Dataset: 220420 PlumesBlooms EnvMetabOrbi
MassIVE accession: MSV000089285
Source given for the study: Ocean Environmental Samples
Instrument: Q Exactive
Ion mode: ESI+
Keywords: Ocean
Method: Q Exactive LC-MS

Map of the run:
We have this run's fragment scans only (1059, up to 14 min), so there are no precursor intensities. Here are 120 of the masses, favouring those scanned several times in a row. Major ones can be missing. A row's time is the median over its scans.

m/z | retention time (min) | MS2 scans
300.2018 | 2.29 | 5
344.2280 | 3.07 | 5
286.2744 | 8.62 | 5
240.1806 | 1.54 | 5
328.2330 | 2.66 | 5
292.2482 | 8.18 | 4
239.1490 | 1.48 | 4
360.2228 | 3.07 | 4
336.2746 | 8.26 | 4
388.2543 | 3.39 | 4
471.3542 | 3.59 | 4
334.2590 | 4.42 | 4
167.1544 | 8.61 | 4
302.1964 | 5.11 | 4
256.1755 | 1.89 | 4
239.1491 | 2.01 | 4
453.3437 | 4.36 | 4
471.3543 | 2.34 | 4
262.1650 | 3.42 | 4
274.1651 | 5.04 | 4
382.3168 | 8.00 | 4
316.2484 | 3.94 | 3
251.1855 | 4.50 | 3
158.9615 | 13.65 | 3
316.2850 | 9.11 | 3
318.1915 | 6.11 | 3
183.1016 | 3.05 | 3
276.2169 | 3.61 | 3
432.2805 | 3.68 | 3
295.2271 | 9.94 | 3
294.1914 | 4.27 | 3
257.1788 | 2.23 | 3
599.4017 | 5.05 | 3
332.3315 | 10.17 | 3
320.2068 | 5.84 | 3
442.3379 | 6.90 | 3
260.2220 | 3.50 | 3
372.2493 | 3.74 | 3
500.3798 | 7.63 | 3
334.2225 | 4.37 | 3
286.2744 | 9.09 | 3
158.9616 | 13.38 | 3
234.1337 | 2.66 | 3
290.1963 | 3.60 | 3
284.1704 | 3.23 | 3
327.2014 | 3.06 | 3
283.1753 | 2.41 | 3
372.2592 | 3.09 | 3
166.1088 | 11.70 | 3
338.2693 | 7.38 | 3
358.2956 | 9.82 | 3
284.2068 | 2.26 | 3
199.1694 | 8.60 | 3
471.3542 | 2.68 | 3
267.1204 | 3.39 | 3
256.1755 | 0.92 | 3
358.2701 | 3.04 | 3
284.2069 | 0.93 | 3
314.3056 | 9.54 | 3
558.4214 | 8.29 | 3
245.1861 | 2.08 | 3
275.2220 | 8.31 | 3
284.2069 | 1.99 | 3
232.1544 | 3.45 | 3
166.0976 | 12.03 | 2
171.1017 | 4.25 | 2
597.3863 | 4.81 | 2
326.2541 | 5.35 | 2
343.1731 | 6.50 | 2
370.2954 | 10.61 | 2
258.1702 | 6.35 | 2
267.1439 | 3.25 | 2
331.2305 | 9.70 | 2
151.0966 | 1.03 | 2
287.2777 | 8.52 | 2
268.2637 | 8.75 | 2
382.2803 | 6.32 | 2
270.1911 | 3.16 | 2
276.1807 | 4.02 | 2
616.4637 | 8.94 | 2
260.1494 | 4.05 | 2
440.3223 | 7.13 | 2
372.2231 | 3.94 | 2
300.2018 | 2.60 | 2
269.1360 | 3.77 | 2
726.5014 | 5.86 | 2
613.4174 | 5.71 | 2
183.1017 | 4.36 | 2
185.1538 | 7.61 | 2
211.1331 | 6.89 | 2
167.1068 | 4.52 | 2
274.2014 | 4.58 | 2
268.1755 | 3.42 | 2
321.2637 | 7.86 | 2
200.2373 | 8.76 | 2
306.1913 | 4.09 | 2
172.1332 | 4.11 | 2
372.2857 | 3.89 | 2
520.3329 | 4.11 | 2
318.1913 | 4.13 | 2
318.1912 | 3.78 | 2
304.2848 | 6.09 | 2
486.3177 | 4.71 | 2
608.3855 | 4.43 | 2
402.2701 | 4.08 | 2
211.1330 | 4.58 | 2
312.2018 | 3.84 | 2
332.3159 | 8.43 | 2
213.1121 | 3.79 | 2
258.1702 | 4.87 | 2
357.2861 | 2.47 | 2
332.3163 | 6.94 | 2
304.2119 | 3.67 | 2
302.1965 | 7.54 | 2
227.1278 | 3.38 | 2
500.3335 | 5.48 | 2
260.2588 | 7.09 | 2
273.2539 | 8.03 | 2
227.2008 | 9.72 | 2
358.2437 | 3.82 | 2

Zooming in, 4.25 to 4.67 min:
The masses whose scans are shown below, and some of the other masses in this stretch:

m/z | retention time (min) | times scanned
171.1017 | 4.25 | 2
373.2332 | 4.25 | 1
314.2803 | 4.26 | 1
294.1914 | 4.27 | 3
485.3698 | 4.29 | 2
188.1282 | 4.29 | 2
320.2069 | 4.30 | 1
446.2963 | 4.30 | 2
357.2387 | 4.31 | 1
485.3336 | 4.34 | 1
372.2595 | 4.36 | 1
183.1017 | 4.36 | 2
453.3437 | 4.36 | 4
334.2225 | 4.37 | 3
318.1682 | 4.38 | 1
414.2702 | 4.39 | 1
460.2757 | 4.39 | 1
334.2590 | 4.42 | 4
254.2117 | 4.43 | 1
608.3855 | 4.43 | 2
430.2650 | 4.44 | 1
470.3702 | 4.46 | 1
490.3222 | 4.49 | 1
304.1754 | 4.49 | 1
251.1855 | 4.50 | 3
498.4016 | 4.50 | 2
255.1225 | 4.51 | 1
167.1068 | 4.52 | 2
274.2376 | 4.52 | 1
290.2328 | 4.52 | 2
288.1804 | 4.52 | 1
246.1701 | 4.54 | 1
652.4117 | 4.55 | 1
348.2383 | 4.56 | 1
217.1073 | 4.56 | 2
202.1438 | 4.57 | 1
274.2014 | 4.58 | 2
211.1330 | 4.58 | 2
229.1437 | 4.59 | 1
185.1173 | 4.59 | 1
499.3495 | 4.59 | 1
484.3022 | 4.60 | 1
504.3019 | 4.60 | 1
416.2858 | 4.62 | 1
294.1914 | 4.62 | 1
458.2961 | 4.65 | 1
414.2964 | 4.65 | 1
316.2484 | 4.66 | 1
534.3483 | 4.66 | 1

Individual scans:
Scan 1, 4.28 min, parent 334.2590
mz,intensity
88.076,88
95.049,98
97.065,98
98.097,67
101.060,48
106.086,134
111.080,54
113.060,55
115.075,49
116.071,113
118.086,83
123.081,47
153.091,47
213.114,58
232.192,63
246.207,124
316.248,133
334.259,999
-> The ion is C17H36NO5+.
Fragment ions: 334.259 C17H36NO5+ (precursor); 316.248 C17H34NO4+ loss of H2O; 246.207 C13H28NO3+ loss of C4H8O2; 232.192 C12H26NO3+ loss of C5H10O2; 153.091 C9H13O2+; 123.081 C8H11O+; 118.086 C5H12NO2+; 116.071 C5H10NO2+; 115.075 C6H11O2+; 113.060 C6H9O2+; 111.080 C7H11O+; 106.086 C4H12NO2+; 101.060 C5H9O2+; 98.097 C6H12N+; 97.065 C6H9O+; 95.049 C6H7O+; 88.076 C4H10NO+

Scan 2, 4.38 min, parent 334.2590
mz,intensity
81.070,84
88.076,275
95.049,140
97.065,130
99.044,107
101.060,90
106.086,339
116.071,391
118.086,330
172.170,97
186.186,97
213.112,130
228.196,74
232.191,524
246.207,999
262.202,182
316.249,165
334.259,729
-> The ion is C17H36NO5+.
Fragment ions: 334.259 C17H36NO5+ (precursor); 316.249 C17H34NO4+ loss of H2O; 262.202 C13H28NO4+ loss of C4H8O; 246.207 C13H28NO3+ loss of C4H8O2; 232.191 C12H26NO3+ loss of C5H10O2; 228.196 C13H26NO2+ loss of C4H10O3; 186.186 C11H24NO+ loss of C6H12O4; 172.170 C10H22NO+ loss of C7H14O4; 118.086 C5H12NO2+; 116.071 C5H10NO2+; 106.086 C4H12NO2+; 101.060 C5H9O2+; 99.044 C5H7O2+; 97.065 C6H9O+; 95.049 C6H7O+; 88.076 C4H10NO+; 81.070 C6H9+

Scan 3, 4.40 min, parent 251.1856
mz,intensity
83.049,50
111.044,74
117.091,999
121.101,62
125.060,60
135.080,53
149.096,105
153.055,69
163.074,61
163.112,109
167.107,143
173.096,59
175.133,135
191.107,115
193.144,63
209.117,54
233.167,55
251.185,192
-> Best ion formula, uncertain: C12H27O5+.
Fragment ions: 251.185 C12H27O5+ (precursor); 193.144 C9H21O4+ loss of C3H6O; 175.133 C9H19O3+ loss of C3H8O2; 167.107 C10H15O2+; 163.112 C11H15O+; 149.096 C10H13O+; 135.080 C9H11O+; 125.060 C7H9O2+; 121.101 C9H13+; 117.091 C6H13O2+ loss of C6H14O3; 111.044 C6H7O2+; 83.049 C5H7O+

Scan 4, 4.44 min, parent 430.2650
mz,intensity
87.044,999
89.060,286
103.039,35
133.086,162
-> Ion C18H40NO10+, likely [M+NH4]+ of C18H36O10; structure open.
Candidates for C18H36O10 [M+NH4]+, with the chance of each: 0.19 CC(=O)OCCOCCOCCOCCOCCOCCOCCOCCO (in silico); 0.04 OCCOCCOCCOC=COCCOCCOCCOCCOCCO; 0.77 none of these
Fragment ions: 133.086 C6H13O3+; 89.060 C4H9O2+; 87.044 C4H7O2+

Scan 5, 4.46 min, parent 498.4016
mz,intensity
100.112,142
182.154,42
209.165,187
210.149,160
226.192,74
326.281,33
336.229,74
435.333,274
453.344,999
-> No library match. No formula scored well. Losses from the precursor: C2H7N to 453.344. Small ions: 100.112 C6H14N+.

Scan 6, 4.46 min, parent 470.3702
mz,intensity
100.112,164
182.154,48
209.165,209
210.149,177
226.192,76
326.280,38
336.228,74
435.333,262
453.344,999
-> [M+NH4]+ of C24H44N4O4; best candidate, uncertain: O=C1CCCCC(=O)NCCCCCCNC(=O)CCCCC(=O)NCCCCCCN1.
Candidates for C24H44N4O4 [M+NH4]+, with the chance of each: 0.68 O=C1CCCCC(=O)NCCCCCCNC(=O)CCCCC(=O)NCCCCCCN1; 0.32 none of these
Fragment ions: 453.344 C24H45N4O4+ loss of NH3; 435.333 C24H43N4O3+ loss of H2O + NH3; 226.192 C12H24N3O+; 210.149 C12H20NO2+; 209.165 C12H21N2O+; 182.154 C11H20NO+; 100.112 C6H14N+

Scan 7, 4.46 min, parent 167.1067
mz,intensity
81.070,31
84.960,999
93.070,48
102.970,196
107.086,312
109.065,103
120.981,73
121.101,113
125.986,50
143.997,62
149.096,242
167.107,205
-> The ion is C10H15O2+.

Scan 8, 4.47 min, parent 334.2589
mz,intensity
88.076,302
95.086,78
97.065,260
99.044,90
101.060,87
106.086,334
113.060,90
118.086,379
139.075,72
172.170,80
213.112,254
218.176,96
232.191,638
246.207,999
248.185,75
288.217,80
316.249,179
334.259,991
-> The ion is C17H36NO5+.
Fragment ions: 334.259 C17H36NO5+ (precursor); 316.249 C17H34NO4+ loss of H2O; 288.217 C15H30NO4+ loss of C2H6O; 246.207 C13H28NO3+ loss of C4H8O2; 232.191 C12H26NO3+ loss of C5H10O2; 218.176 C11H24NO3+ loss of C6H12O2; 172.170 C10H22NO+ loss of C7H14O4; 139.075 C8H11O2+; 118.086 C5H12NO2+; 113.060 C6H9O2+; 106.086 C4H12NO2+; 101.060 C5H9O2+; 99.044 C5H7O2+; 97.065 C6H9O+; 95.086 C7H11+; 88.076 C4H10NO+

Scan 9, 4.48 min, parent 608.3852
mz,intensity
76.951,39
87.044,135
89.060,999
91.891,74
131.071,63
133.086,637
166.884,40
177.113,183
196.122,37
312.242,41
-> [M+NH4]+ of C26H54O14: HO-PEG13-OH, OCCOCCOCCOCCOCCOCCOCCOCCOCCOCCOCCOCCOCCO. Class: Organooxygen compounds.
Candidates for C26H54O14 [M+NH4]+, with the chance of each: 0.96 HO-PEG13-OH, OCCOCCOCCOCCOCCOCCOCCOCCOCCOCCOCCOCCOCCO; 0.04 none of these
Fragment ions: 177.113 C8H17O4+ from *CCOCCOCCOCCO; 133.086 C6H13O3+ from *CCOCCOCCO; 131.071 C6H11O3+; 89.060 C4H9O2+ from *CCOCCO; 87.044 C4H7O2+

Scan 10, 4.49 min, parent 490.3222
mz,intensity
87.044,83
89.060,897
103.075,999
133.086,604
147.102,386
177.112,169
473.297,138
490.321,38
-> [M+NH4]+ of C21H44O11, probably COCCOCCOCCOCCOCCOCCOCCOCCOCCOCCO.
Candidates for C21H44O11 [M+NH4]+, with the chance of each: 0.75 COCCOCCOCCOCCOCCOCCOCCOCCOCCOCCO; 0.25 none of these
Fragment ions: 490.321 C21H48NO11+ (precursor); 473.297 C21H45O11+ loss of NH3; 177.112 C8H17O4+; 147.102 C7H15O3+ from *CCOCCOCCOC; 133.086 C6H13O3+; 103.075 C5H11O2+ from *CCOCCOC; 89.060 C4H9O2+; 87.044 C4H7O2+

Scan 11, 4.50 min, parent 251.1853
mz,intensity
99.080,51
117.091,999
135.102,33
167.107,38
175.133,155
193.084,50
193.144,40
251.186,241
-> Ion C12H27O5+, likely [M+H]+ of C12H26O5; structure open.
Candidates for C12H26O5 [M+H]+, with the chance of each: 0.29 CC(O)COCC(C)OC(C)COCC(C)O; 0.18 Tetrapropylene glycol, CC(O)COC(C)COC(C)COC(C)CO; 0.17 CC(O)COC(C)COCC(C)OCC(C)O; 0.09 1-[2-[2-(2-hydroxypropoxy)propoxy]propoxy]propan-2-ol, CC(O)COCC(C)OCC(C)OCC(C)O; 0.09 3-[3-[3-(3-hydroxypropoxy)propoxy]propoxy]propan-1-ol, OCCCOCCCOCCCOCCCO; 0.18 none of these
Fragment ions: 251.186 C12H27O5+ (precursor); 193.144 C9H21O4+ loss of C3H6O; 175.133 C9H19O3+ loss of C3H8O2; 117.091 C6H13O2+ loss of C6H14O3; 99.080 C6H11O+

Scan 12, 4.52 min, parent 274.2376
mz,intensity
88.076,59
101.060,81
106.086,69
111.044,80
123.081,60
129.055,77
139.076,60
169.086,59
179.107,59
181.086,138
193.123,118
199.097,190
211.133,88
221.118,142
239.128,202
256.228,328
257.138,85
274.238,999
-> Best ion formula, uncertain: C15H32NO3+.

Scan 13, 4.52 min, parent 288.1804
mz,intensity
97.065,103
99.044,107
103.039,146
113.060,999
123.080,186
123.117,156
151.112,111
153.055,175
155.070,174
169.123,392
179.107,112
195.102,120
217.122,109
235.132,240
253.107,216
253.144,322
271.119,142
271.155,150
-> The ion is C14H26NO5+.
Fragment ions: 271.155 C14H23O5+ loss of NH3; 253.144 C14H21O4+ loss of H2O + NH3; 217.122 C14H17O2+; 195.102 C11H15O3+; 179.107 C11H15O2+; 169.123 C10H17O2+ loss of C4H9NO3; 155.070 C8H11O3+ loss of C6H15NO2; 153.055 C8H9O3+; 151.112 C10H15O+ loss of C4H11NO4; 123.117 C9H15+ loss of C5H11NO5; 123.080 C8H11O+ loss of C6H15NO4; 113.060 C6H9O2+ loss of C8H17NO3; 103.039 C4H7O3+ loss of C10H19NO2; 99.044 C5H7O2+ loss of C9H19NO3; 97.065 C6H9O+ loss of C8H17NO4

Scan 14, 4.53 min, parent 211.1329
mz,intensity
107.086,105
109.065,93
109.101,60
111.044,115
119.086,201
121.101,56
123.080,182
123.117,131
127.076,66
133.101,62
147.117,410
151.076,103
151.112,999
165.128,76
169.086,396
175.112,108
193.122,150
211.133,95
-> The ion is C12H19O3+.
Fragment ions: 211.133 C12H19O3+ (precursor); 193.122 C12H17O2+ loss of H2O; 175.112 C12H15O+ loss of 2 H2O; 169.086 C9H13O3+ loss of C3H6; 165.128 C11H17O+ loss of CH2O2; 151.112 C10H15O+ loss of C2H4O2; 151.076 C9H11O2+ loss of C3H8O; 147.117 C11H15+ loss of CH2O2 + H2O; 133.101 C10H13+ loss of C2H6O3; 127.076 C7H11O2+ loss of C5H8O; 123.117 C9H15+ loss of C3H4O3; 123.080 C8H11O+ loss of C4H8O2; 121.101 C9H13+ loss of C3H6O3; 119.086 C9H11+ loss of C3H8O3; 111.044 C6H7O2+ loss of C6H12O; 109.101 C8H13+ loss of C4H6O3; 109.065 C7H9O+ loss of C5H10O2; 107.086 C8H11+ loss of C4H8O3

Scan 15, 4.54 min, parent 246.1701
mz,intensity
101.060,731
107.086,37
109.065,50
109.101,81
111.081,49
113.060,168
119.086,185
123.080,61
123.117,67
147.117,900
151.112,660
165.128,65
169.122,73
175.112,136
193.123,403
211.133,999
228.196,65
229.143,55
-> The ion is C12H24NO4+.
Fragment ions: 229.143 C12H21O4+ loss of NH3; 211.133 C12H19O3+ loss of H2O + NH3; 193.123 C12H17O2+ loss of 2 H2O + NH3; 175.112 C12H15O+; 169.122 C10H17O2+ loss of C2H7NO2; 165.128 C11H17O+; 151.112 C10H15O+; 147.117 C11H15+; 123.117 C9H15+ loss of C3H9NO4; 123.080 C8H11O+; 119.086 C9H11+; 113.060 C6H9O2+ loss of C6H15NO2; 111.081 C7H11O+ loss of C5H13NO3; 109.101 C8H13+ loss of C4H11NO4; 109.065 C7H9O+; 101.060 C5H9O2+ loss of C7H15NO2

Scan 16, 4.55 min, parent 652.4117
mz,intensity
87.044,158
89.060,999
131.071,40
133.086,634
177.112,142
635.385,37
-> C28H58O15, [M+NH4]+: HO-PEG14-OH or an isomer (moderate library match). OCCOCCOCCOCCOCCOCCOCCOCCOCCOCCOCCOCCOCCOCCO.
Fragment ions: 635.385 C28H59O15+ loss of NH3; 177.112 C8H17O4+; 133.086 C6H13O3+; 131.071 C6H11O3+; 89.060 C4H9O2+; 87.044 C4H7O2+

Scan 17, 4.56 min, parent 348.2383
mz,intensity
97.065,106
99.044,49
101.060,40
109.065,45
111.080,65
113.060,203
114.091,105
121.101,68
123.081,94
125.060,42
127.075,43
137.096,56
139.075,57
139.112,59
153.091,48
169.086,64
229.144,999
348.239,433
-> The ion is C17H34NO6+.
Fragment ions: 348.239 C17H34NO6+ (precursor); 229.144 C12H21O4+ loss of C5H13NO2; 169.086 C9H13O3+; 153.091 C9H13O2+; 139.112 C9H15O+; 139.075 C8H11O2+; 137.096 C9H13O+; 127.075 C7H11O2+; 125.060 C7H9O2+; 123.081 C8H11O+; 121.101 C9H13+; 113.060 C6H9O2+; 111.080 C7H11O+; 109.065 C7H9O+; 99.044 C5H7O2+; 97.065 C6H9O+

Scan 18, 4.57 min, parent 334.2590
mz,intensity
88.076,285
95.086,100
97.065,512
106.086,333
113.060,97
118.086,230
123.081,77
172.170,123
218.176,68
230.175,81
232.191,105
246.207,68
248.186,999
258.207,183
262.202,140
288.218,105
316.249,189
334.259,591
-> The ion is C17H36NO5+.
Fragment ions: 334.259 C17H36NO5+ (precursor); 316.249 C17H34NO4+ loss of H2O; 288.218 C15H30NO4+ loss of C2H6O; 262.202 C13H28NO4+ loss of C4H8O; 258.207 C14H28NO3+ loss of C3H8O2; 248.186 C12H26NO4+ loss of C5H10O; 246.207 C13H28NO3+ loss of C4H8O2; 232.191 C12H26NO3+ loss of C5H10O2; 230.175 C12H24NO3+ loss of C5H12O2; 218.176 C11H24NO3+ loss of C6H12O2; 172.170 C10H22NO+ loss of C7H14O4; 123.081 C8H11O+; 118.086 C5H12NO2+; 113.060 C6H9O2+; 106.086 C4H12NO2+; 97.065 C6H9O+; 95.086 C7H11+; 88.076 C4H10NO+

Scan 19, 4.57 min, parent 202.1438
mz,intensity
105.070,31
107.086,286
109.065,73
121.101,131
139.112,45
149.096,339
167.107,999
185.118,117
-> Ion C10H20NO3+, likely [M+NH4]+ of C10H16O3; structure open.
Candidates for C10H16O3 [M+NH4]+, with the chance of each: 0.17 CC(=O)CCCCC1CCC(=O)O1 (in silico); 0.03 CC(=O)CCC1CC(=O)OC1(C)C; 0.03 6,6-dimethyl-5-(2-oxopropyl)oxan-2-one, CC(=O)CC1CCC(=O)OC1(C)C; 0.77 none of these
Fragment ions: 185.118 C10H17O3+ loss of NH3; 167.107 C10H15O2+ loss of H2O + NH3; 149.096 C10H13O+ loss of 2 H2O + NH3; 139.112 C9H15O+ loss of CH5NO2; 121.101 C9H13+; 109.065 C7H9O+; 107.086 C8H11+

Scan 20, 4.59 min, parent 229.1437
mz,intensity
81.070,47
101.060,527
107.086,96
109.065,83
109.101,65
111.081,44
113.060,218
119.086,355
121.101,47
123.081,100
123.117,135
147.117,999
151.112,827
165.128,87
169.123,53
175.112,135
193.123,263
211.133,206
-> The ion is C12H21O4+.
Fragment ions: 211.133 C12H19O3+ loss of H2O; 193.123 C12H17O2+ loss of 2 H2O; 175.112 C12H15O+ loss of 3 H2O; 169.123 C10H17O2+ loss of C2H4O2; 165.128 C11H17O+ loss of CH2O2 + H2O; 151.112 C10H15O+ loss of C2H6O3; 147.117 C11H15+; 123.117 C9H15+ loss of C3H6O4; 123.081 C8H11O+ loss of C4H10O3; 121.101 C9H13+ loss of C3H8O4; 119.086 C9H11+; 113.060 C6H9O2+ loss of C6H12O2; 111.081 C7H11O+ loss of C5H10O3; 109.101 C8H13+ loss of C4H8O4; 109.065 C7H9O+ loss of C5H12O3; 107.086 C8H11+ loss of C4H10O4; 101.060 C5H9O2+ loss of C7H12O2; 81.070 C6H9+ loss of C6H12O4

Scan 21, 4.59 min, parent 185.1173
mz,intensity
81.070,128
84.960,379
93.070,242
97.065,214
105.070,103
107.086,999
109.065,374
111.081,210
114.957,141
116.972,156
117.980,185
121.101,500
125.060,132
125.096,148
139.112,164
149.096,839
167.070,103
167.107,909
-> Appears at about the same time as scan 19, and the two masses fit one molecule, C10H16O3, as [M+NH4]+ there and [M+H]+ here. That would make the ion C10H17O3+.
Candidates for C10H16O3 [M+H]+, with the chance of each: 0.16 3-isopropenyl-6-oxoheptanoic acid, C=C(C)C(CCC(C)=O)CC(=O)O; 0.08 CC(=O)CCCCC1CCC(=O)O1 (in silico); 0.76 none of these
Fragment ions: 167.107 C10H15O2+ loss of H2O; 149.096 C10H13O+ loss of 2 H2O; 139.112 C9H15O+ loss of CH2O2; 125.096 C8H13O+ loss of C2H4O2; 125.060 C7H9O2+ loss of C3H8O; 121.101 C9H13+ loss of CH2O2 + H2O; 111.081 C7H11O+ loss of C3H6O2; 109.065 C7H9O+ loss of C3H8O2; 107.086 C8H11+ loss of C2H6O3; 105.070 C8H9+; 97.065 C6H9O+ loss of C4H8O2; 93.070 C7H9+ loss of C3H8O3; 81.070 C6H9+ loss of C4H8O3

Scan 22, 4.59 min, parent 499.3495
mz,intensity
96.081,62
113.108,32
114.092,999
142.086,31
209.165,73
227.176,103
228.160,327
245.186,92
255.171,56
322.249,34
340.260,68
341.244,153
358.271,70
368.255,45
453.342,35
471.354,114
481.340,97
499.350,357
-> Ion C25H47N4O6+, likely [M+H]+ of C25H46N4O6; structure open. Class: Fatty Acyls.
Candidates for C25H46N4O6 [M+H]+, with the chance of each: 0.14 COC(=O)CCCCC(=O)NCCCCCC(=O)NCCCCCC(=O)NCCCCCC(N)=O (in silico); 0.86 none of these
Fragment ions: 499.350 C25H47N4O6+ (precursor); 481.340 C25H45N4O5+ loss of H2O; 471.354 C24H47N4O5+ loss of CO; 368.255 C19H34N3O4+ loss of C6H13NO2; 358.271 C18H36N3O4+ loss of C7H11NO2; 341.244 C18H33N2O4+ loss of C7H14N2O2; 340.260 C18H34N3O3+ loss of C7H13NO3; 255.171 C13H23N2O3+; 245.186 C12H25N2O3+; 228.160 C12H22NO3+; 227.176 C12H23N2O2+; 209.165 C12H21N2O+; 114.092 C6H12NO+; 96.081 C6H10N+

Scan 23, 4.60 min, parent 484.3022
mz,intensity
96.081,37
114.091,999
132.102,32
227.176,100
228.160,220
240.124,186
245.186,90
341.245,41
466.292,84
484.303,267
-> Best ion formula, uncertain: C24H42N3O7+.
Fragment ions: 484.303 C24H42N3O7+ (precursor); 466.292 C24H40N3O6+ loss of H2O; 245.186 C12H25N2O3+; 240.124 C12H18NO4+; 228.160 C12H22NO3+; 227.176 C12H23N2O2+; 114.091 C6H12NO+

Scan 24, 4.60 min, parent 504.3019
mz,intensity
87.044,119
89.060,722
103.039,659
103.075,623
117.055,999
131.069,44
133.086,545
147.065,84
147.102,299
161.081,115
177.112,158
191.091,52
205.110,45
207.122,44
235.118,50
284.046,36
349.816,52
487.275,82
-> [M+NH4]+ of C21H42O12, probably COC(=O)COCCOCCOCCOCCOCCOCCOCCOCCOCCO. Class: Carboxylic acids and derivatives.
Candidates for C21H42O12 [M+NH4]+, with the chance of each: 0.74 COC(=O)COCCOCCOCCOCCOCCOCCOCCOCCOCCO; 0.26 none of these
Fragment ions: 487.275 C21H43O12+ loss of NH3; 235.118 C10H19O6+; 207.122 C9H19O5+; 191.091 C8H15O5+; 177.112 C8H17O4+ from *CCOCCOCCOCCO; 161.081 C7H13O4+; 147.102 C7H15O3+; 147.065 C6H11O4+; 133.086 C6H13O3+ from *CCOCCOCCO; 117.055 C5H9O3+; 103.075 C5H11O2+; 103.039 C4H7O3+; 89.060 C4H9O2+ from *CCOCCO; 87.044 C4H7O2+

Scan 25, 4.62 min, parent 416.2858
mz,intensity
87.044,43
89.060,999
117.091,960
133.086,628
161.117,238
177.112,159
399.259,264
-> [M+NH4]+ of C18H38O9, probably 3,6,9,12,15,18,21,24-octaoxahexacosan-1-ol, CCOCCOCCOCCOCCOCCOCCOCCOCCO. Class: Organooxygen compounds.
Candidates for C18H38O9 [M+NH4]+, with the chance of each: 0.72 3,6,9,12,15,18,21,24-octaoxahexacosan-1-ol, CCOCCOCCOCCOCCOCCOCCOCCOCCO; 0.28 none of these
Fragment ions: 399.259 C18H39O9+ loss of NH3; 177.112 C8H17O4+; 161.117 C8H17O3+ from *CCOCCOCCOCC; 133.086 C6H13O3+; 117.091 C6H13O2+ from *CCOCCOCC; 89.060 C4H9O2+; 87.044 C4H7O2+

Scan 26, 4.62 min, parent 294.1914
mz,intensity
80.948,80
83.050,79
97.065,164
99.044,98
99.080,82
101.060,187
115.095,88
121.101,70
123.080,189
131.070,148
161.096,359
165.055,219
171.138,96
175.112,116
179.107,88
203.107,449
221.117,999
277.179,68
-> Best ion formula, uncertain: C13H28NO6+. The call may need more than this one scan. Some main peaks are unassigned, so the spectrum may be mixed.

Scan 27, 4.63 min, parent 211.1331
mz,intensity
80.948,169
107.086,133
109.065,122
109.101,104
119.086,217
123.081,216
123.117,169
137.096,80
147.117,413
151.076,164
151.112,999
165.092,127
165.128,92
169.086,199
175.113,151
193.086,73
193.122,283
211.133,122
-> The ion is C12H19O3+.
Fragment ions: 211.133 C12H19O3+ (precursor); 193.122 C12H17O2+ loss of H2O; 175.113 C12H15O+ loss of 2 H2O; 169.086 C9H13O3+ loss of C3H6; 165.128 C11H17O+ loss of CH2O2; 165.092 C10H13O2+ loss of C2H6O; 151.112 C10H15O+ loss of C2H4O2; 151.076 C9H11O2+ loss of C3H8O; 147.117 C11H15+ loss of CH2O2 + H2O; 137.096 C9H13O+ loss of C3H6O2; 123.117 C9H15+ loss of C3H4O3; 123.081 C8H11O+ loss of C4H8O2; 119.086 C9H11+ loss of C3H8O3; 109.101 C8H13+ loss of C4H6O3; 109.065 C7H9O+ loss of C5H10O2; 107.086 C8H11+ loss of C4H8O3

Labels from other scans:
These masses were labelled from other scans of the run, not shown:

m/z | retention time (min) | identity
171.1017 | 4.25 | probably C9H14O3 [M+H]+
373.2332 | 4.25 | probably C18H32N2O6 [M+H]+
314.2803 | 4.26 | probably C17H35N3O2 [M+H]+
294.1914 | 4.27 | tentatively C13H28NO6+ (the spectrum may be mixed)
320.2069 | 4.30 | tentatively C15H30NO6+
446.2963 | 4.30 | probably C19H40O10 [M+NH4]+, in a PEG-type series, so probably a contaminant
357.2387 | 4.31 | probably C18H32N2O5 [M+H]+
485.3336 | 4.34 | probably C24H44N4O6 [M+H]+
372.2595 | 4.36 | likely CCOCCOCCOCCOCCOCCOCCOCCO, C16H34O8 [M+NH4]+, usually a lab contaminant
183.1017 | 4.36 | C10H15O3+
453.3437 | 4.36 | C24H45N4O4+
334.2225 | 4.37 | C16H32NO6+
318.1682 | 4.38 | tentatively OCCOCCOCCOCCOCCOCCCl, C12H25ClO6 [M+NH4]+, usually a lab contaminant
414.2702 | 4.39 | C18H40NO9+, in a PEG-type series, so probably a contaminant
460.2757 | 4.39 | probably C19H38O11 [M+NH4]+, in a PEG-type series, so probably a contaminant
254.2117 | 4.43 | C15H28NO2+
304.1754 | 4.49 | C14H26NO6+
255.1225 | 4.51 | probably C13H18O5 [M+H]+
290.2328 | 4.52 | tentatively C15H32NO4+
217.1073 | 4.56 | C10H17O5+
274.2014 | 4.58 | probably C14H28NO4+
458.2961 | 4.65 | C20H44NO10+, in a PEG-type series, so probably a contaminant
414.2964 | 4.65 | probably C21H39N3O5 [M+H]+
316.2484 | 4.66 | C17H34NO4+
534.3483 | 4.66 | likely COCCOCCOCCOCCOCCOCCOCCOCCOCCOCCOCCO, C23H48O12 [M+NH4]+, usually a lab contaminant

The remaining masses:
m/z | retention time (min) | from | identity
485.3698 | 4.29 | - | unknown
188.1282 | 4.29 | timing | probably [M+NH4]+ of the molecule that gives 171.1017 (C9H14O3)
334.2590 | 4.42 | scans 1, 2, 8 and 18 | C17H36NO5+
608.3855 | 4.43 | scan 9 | HO-PEG13-OH, C26H54O14 [M+NH4]+, usually a lab contaminant
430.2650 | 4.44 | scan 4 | probably C18H36O10 [M+NH4]+
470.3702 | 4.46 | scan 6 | tentatively O=C1CCCCC(=O)NCCCCCCNC(=O)CCCCC(=O)NCCCCCCN1, C24H44N4O4 [M+NH4]+, usually a lab contaminant
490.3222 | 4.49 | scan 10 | likely COCCOCCOCCOCCOCCOCCOCCOCCOCCOCCO, C21H44O11 [M+NH4]+, usually a lab contaminant
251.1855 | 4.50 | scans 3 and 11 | probably C12H26O5 [M+H]+
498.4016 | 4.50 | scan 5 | unknown
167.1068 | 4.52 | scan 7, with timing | probably [M+H-H2O]+ of the molecule that gives 185.1173 (C10H16O3)
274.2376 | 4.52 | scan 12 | tentatively C15H32NO3+
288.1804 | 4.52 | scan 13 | C14H26NO5+
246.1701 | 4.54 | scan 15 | C12H24NO4+
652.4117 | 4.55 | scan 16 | tentatively HO-PEG14-OH or an isomer, C28H58O15 [M+NH4]+, usually a lab contaminant
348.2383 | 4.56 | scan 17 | C17H34NO6+
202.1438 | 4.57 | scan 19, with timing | probably [M+NH4]+ of the molecule that gives 185.1173 (C10H16O3)
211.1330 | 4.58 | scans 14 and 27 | C12H19O3+
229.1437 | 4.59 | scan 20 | C12H21O4+
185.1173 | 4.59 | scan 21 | probably C10H16O3 [M+H]+
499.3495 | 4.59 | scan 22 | probably C25H46N4O6 [M+H]+
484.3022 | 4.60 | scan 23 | tentatively C24H42N3O7+
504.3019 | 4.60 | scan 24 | likely COC(=O)COCCOCCOCCOCCOCCOCCOCCOCCOCCO, C21H42O12 [M+NH4]+, usually a lab contaminant
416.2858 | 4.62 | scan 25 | likely 3,6,9,12,15,18,21,24-octaoxahexacosan-1-ol, C18H38O9 [M+NH4]+, usually a lab contaminant
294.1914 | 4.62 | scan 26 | tentatively C13H28NO6+ (the spectrum may be mixed)

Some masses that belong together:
- At 4.25 min, 2 masses probably come from one molecule, C9H14O3: 171.1017 [M+H]+ and 188.1282 [M+NH4]+.
- At 4.59 min, 3 masses probably come from one molecule, C10H16O3: 185.1173 [M+H]+, 202.1438 [M+NH4]+ and 167.1068 [M+H-H2O]+.